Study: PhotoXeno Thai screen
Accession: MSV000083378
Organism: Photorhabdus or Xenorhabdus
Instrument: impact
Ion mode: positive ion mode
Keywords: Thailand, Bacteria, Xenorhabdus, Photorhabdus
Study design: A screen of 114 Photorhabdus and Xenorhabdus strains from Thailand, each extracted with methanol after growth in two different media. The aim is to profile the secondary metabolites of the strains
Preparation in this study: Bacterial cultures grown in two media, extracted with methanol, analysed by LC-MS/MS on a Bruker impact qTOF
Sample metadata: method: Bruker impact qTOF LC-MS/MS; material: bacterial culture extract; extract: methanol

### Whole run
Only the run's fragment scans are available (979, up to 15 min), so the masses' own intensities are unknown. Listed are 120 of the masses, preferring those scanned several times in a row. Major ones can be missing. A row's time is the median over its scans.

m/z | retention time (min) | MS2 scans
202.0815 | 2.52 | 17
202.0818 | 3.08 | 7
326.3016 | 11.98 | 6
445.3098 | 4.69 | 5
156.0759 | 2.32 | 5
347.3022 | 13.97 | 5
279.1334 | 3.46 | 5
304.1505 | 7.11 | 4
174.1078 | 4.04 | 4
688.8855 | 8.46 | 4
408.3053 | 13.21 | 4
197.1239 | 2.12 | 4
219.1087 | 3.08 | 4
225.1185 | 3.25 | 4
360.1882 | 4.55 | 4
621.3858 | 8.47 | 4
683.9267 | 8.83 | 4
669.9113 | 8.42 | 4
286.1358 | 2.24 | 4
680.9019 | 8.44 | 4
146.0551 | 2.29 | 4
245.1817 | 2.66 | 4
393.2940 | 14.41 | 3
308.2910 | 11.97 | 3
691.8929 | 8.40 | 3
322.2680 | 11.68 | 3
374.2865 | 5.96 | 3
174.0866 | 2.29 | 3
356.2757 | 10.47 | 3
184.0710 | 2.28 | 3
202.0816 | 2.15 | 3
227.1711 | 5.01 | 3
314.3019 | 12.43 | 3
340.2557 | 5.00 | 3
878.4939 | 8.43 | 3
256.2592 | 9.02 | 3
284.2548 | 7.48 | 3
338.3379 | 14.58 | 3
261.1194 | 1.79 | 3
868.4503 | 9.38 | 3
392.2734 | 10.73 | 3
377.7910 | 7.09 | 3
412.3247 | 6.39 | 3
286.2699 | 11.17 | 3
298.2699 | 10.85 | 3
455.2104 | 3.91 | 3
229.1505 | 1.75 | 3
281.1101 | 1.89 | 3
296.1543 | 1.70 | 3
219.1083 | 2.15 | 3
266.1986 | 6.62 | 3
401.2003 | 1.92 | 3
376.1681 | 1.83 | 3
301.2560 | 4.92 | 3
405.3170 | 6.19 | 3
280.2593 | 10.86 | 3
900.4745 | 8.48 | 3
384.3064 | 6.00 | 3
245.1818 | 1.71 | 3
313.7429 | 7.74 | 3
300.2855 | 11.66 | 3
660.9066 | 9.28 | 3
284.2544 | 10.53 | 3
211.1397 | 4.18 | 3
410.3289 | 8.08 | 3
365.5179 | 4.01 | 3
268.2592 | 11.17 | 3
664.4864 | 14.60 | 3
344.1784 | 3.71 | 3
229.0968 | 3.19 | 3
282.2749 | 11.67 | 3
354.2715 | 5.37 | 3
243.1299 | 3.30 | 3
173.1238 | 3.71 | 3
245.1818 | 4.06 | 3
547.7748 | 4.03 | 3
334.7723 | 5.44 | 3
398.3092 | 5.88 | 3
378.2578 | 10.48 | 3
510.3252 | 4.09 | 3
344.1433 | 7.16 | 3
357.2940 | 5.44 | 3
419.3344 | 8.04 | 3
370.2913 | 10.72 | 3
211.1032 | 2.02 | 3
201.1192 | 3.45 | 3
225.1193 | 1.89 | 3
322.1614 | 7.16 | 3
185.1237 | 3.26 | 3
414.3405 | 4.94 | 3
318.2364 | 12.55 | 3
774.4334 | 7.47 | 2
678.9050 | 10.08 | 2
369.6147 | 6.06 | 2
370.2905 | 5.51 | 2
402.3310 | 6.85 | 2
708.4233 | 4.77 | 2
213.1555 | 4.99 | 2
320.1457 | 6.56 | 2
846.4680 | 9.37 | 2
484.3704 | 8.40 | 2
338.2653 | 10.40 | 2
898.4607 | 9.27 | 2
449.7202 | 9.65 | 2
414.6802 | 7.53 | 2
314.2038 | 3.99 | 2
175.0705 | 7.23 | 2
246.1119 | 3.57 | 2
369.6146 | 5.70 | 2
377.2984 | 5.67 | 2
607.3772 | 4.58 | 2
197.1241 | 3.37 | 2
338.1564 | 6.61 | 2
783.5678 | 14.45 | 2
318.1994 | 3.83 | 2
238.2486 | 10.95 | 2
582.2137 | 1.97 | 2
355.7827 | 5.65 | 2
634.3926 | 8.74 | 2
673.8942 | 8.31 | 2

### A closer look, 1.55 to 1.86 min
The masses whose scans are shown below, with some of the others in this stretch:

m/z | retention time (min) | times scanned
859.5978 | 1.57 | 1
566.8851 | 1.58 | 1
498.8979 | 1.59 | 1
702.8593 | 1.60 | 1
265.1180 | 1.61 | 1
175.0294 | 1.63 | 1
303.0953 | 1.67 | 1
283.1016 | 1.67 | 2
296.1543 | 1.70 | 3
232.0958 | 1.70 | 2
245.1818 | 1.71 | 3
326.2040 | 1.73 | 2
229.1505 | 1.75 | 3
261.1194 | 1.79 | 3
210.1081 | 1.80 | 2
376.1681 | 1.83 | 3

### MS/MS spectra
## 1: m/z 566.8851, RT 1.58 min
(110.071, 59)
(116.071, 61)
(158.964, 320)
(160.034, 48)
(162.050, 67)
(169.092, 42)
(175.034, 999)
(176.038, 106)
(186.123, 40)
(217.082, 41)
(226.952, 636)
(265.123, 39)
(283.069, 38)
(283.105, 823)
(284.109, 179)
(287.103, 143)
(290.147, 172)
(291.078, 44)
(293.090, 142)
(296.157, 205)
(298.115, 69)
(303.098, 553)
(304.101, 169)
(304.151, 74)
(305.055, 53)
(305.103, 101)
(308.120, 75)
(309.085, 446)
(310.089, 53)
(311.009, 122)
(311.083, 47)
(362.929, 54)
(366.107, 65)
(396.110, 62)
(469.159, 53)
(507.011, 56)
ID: Likely salt cluster ion. A better scan would help confirm this.

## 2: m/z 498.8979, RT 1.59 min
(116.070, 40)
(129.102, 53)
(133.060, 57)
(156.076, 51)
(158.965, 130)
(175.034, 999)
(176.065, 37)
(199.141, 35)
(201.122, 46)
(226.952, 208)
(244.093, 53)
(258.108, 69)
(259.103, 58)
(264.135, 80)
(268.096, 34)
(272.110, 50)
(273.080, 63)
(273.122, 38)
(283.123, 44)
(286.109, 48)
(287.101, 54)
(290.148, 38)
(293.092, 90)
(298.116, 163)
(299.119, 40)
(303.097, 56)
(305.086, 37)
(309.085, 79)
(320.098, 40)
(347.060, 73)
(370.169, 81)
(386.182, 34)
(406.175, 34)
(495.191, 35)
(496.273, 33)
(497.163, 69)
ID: Likely salt cluster ion. A better scan would help confirm this.

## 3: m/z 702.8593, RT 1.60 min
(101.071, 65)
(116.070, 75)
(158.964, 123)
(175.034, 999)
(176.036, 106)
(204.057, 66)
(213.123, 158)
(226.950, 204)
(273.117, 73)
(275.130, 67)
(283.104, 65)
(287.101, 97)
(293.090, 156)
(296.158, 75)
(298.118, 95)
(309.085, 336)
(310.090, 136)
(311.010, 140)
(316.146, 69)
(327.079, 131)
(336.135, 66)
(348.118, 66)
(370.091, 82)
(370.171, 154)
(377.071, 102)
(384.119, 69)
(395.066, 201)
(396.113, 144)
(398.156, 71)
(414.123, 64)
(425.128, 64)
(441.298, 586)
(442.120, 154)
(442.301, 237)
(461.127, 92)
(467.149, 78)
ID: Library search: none. No formula scored well. Small ions: 116.070 C5H10NO2+, 101.071 C4H9N2O+.

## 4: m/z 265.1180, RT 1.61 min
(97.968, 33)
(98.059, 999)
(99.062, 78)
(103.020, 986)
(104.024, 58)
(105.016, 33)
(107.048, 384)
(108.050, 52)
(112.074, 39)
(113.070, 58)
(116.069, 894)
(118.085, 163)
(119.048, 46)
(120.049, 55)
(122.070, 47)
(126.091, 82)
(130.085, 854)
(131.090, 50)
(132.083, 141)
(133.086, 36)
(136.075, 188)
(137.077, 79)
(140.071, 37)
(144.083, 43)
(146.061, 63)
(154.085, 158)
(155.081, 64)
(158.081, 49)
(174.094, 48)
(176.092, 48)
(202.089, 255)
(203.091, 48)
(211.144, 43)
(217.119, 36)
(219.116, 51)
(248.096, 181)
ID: Tentative composition C10H21N2O4S+. A better scan would help confirm this.
Assigned peaks: 248.096 C10H18NO4S+ (loss of NH3) | 219.116 C9H19N2O2S+ (loss of CH2O2) | 202.089 C9H16NO2S+ (loss of CH5NO2) | 176.092 C7H14NO4+ (loss of C3H7NS) | 174.094 C8H16NOS+ (loss of C2H5NO3) | 158.081 C7H12NO3+ | 155.081 C7H11N2O2+ | 154.085 C8H12NO2+ | 146.061 C6H12NOS+ | 144.083 C7H14NS+ | 136.075 C8H10NO+ | 132.083 C6H14NS+ | 130.085 C6H12NO2+ | 126.091 C7H12NO+ | 119.048 C8H7O+ | 118.085 C5H12NO2+ | 116.069 C5H10NO2+ | 113.070 C5H9N2O+ | 107.048 C7H7O+ | 103.020 C4H7OS+ | 98.059 C5H8NO+

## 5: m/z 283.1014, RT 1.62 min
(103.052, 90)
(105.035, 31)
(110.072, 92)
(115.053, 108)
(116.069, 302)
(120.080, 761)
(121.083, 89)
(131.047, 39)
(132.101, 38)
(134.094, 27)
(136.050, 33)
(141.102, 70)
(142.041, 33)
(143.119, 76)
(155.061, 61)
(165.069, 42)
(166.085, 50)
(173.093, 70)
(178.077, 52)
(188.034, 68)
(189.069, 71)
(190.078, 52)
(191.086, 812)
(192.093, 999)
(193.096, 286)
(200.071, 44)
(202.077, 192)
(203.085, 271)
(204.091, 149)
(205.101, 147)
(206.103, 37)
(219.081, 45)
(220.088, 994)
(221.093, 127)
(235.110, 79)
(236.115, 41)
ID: Probably not a sample metabolite as such: calcium adduct ion, CaC13H23O2S+.

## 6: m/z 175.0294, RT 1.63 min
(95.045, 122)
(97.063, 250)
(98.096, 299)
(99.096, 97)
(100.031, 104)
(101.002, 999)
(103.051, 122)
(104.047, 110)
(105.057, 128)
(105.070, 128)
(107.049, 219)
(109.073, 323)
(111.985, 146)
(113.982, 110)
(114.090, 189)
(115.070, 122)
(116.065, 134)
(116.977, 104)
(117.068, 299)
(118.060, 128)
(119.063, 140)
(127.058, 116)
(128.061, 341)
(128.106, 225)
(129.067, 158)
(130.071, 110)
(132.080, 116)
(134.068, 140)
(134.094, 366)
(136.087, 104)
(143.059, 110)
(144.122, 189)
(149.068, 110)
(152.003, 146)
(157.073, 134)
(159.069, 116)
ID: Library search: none. No formula scored well.

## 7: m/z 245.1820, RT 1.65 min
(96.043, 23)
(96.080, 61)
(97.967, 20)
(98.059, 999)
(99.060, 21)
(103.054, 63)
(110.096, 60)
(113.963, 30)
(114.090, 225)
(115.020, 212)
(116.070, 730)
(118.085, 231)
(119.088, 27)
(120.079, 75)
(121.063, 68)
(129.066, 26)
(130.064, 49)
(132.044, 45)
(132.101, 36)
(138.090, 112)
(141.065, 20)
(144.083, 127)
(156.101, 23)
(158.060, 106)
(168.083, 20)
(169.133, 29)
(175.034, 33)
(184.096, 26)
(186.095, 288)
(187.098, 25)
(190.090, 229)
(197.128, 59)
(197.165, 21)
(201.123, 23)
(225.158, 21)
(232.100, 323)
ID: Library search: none. No formula scored well. Small ions: 110.096 C7H12N+.

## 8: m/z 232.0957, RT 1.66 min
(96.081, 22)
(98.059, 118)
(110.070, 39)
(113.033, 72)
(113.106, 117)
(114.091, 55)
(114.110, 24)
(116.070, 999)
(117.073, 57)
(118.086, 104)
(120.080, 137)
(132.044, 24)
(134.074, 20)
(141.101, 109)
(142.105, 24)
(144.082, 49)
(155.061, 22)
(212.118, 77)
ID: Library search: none. Formula candidates: C13H14NO3+, score 0.62. If right, neutral C13H13NO3, [M+H]+. Under C13H14NO3+: fragments: 120.080 C8H10N+, 116.070 C5H10NO2+, 98.059 C5H8NO+.

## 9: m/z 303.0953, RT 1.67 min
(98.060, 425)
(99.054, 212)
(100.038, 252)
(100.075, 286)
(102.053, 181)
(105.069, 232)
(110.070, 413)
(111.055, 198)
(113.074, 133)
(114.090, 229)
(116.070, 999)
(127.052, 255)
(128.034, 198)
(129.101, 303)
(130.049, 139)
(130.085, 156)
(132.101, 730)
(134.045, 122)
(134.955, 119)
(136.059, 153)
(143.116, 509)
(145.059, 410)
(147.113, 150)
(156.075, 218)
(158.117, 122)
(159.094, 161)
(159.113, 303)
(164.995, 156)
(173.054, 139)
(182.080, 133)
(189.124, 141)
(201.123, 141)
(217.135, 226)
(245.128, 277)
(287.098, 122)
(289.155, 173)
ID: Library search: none. Formula candidates: C15H15N2O5+, score 0.45. Small ions: 116.070 C5H10NO2+, 102.053 C4H8NO2+.

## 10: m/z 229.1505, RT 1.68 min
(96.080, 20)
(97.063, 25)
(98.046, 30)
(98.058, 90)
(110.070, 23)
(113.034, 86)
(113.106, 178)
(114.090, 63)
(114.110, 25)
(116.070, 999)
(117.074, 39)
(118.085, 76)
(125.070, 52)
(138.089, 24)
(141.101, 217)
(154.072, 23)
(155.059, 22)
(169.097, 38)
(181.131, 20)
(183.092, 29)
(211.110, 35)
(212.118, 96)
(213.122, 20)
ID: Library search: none. Formula candidates: C11H21N2O3+, score 0.12. Small ions: 118.085 C5H12NO2+.

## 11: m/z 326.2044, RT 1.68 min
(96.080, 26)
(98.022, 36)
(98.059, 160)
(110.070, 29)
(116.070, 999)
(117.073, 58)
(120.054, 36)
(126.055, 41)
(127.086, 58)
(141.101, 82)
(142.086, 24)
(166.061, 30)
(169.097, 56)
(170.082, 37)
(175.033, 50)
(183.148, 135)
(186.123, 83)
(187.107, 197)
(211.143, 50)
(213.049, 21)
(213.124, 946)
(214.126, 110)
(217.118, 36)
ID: Tentatively Ile-Pro-Pro, CCC(C)C(N)C(=O)N1CCCC1C(=O)N1CCCC1C(=O)O or a related isomer (C16H27N3O4, [M+H]+). Class: Polypeptides.
Assigned peaks: 213.124 C10H17N2O3+ | 211.143 C11H19N2O2+ | 187.107 C8H15N2O3+ | 186.123 C8H16N3O2+ | 183.148 C10H19N2O+ | 169.097 C8H13N2O2+ | 141.101 C7H13N2O+ | 127.086 C6H11N2O+ | 126.055 C6H8NO2+ | 116.070 C5H10NO2+ | 98.059 C5H8NO+
Structure candidates for C16H27N3O4 [M+H]+, most likely first: Ile-Pro-Pro, CCC(C)C(N)C(=O)N1CCCC1C(=O)N1CCCC1C(=O)O, p=0.38 | Leu-Pro-Pro, CC(C)CC(N)C(=O)N1CCCC1C(=O)N1CCCC1C(=O)O, p=0.30 | something else, p=0.32

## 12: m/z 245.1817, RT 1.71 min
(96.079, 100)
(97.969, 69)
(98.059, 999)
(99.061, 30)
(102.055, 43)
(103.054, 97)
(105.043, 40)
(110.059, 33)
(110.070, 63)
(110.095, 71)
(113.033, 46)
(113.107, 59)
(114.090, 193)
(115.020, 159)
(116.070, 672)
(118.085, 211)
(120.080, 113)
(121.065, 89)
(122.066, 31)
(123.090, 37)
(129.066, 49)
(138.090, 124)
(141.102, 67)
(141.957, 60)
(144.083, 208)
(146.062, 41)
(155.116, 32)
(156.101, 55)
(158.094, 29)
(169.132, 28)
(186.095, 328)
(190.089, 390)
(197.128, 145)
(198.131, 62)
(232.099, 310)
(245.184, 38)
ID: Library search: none. No formula scored well. Small ions: 113.107 C6H13N2+.

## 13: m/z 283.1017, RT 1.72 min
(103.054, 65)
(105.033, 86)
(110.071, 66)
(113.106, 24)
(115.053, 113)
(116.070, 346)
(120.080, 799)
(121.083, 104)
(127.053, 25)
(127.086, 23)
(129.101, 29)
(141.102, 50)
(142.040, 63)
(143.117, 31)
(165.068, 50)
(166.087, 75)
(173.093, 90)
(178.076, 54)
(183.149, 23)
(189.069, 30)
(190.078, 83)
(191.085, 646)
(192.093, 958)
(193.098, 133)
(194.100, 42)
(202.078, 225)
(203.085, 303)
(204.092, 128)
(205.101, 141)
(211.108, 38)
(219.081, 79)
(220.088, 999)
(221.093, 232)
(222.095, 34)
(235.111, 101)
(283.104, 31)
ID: Composition C14H16N2NaO3+; not identified further. This ion alone may not settle the call.

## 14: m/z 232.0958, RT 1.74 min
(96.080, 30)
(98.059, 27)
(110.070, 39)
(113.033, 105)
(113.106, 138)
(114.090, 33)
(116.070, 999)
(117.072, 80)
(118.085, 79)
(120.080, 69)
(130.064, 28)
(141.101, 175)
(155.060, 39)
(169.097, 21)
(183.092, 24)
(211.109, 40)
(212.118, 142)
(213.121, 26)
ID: Tentative composition C11H15NNaO3+. This ion alone may not settle the call.
Assigned peaks: 120.080 C8H10N+ | 118.085 C5H12NO2+ | 116.070 C5H10NO2+

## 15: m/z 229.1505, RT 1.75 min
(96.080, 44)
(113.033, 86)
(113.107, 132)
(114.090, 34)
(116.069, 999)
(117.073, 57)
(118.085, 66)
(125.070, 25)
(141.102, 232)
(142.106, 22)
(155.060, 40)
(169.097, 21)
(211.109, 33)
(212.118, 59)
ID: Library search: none. Formula candidates: C11H21N2O3+, score 0.11. Small ions: 118.085 C5H12NO2+.

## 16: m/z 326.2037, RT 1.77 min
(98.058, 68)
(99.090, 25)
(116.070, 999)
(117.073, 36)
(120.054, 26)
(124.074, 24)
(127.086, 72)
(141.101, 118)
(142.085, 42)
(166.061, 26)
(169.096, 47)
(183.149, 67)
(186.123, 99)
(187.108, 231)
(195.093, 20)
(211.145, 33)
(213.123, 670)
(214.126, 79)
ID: Tentatively Ile-Pro-Pro, CCC(C)C(N)C(=O)N1CCCC1C(=O)N1CCCC1C(=O)O or a related isomer (C16H27N3O4, [M+H]+). Class: Polypeptides.
Assigned peaks: 213.123 C10H17N2O3+ | 187.108 C8H15N2O3+ | 186.123 C8H16N3O2+ | 183.149 C10H19N2O+ | 169.096 C8H13N2O2+ | 142.085 C7H12NO2+ | 141.101 C7H13N2O+ | 127.086 C6H11N2O+ | 116.070 C5H10NO2+ | 98.058 C5H8NO+
Structure candidates for C16H27N3O4 [M+H]+, most likely first: Ile-Pro-Pro, CCC(C)C(N)C(=O)N1CCCC1C(=O)N1CCCC1C(=O)O, p=0.38 | Leu-Pro-Pro, CC(C)CC(N)C(=O)N1CCCC1C(=O)N1CCCC1C(=O)O, p=0.30 | something else, p=0.32

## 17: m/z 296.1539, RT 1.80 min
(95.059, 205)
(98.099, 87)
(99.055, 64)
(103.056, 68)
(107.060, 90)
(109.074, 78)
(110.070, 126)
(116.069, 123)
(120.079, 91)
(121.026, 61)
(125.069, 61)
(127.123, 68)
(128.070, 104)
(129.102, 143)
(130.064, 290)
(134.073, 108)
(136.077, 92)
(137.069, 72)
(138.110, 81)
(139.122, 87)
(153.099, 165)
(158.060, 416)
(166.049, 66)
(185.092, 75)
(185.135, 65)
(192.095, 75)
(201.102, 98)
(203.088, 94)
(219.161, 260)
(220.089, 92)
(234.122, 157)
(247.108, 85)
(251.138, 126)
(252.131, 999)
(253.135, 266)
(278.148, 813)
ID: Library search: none. No formula scored well. Small ions: 127.123 C7H15N2+, 116.069 C5H10NO2+.

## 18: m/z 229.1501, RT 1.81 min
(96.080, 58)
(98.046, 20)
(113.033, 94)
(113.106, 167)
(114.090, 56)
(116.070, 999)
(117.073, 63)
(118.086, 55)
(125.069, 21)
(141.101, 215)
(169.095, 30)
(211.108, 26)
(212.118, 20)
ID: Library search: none. No formula scored well. Small ions: 118.086 C5H12NO2+.

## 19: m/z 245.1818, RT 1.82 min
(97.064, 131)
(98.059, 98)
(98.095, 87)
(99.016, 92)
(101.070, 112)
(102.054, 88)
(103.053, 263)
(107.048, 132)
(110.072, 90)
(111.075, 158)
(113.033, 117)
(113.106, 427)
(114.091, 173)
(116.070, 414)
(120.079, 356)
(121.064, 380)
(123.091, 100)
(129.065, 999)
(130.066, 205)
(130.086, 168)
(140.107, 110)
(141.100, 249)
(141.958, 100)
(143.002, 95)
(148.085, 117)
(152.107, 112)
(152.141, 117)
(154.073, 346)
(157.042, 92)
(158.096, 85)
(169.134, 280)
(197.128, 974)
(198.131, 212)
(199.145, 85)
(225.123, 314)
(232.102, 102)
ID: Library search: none. Formula candidates: C12H25N2O3+, score 0.15. Small ions: 113.106 C6H13N2+, 102.054 C4H8NO2+, 98.095 C6H12N+.

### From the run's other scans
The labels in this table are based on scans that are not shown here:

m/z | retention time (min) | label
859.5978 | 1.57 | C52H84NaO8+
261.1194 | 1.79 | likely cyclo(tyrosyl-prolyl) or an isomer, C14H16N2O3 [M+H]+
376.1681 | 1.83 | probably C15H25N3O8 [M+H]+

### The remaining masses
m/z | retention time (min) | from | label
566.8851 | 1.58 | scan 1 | probably a salt cluster ion
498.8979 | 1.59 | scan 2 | probably a salt cluster ion
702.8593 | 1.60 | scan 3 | unlabelled
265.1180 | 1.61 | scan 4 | tentatively C10H21N2O4S+
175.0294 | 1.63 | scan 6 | unlabelled
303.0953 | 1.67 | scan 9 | unlabelled
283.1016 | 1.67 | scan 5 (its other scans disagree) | probably a calcium adduct ion
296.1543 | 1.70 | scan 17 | unlabelled
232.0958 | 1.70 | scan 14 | tentatively C11H15NNaO3+
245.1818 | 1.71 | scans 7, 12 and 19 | unlabelled
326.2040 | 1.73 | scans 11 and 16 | tentatively Ile-Pro-Pro or an isomer, C16H27N3O4 [M+H]+
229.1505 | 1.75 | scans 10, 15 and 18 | unlabelled
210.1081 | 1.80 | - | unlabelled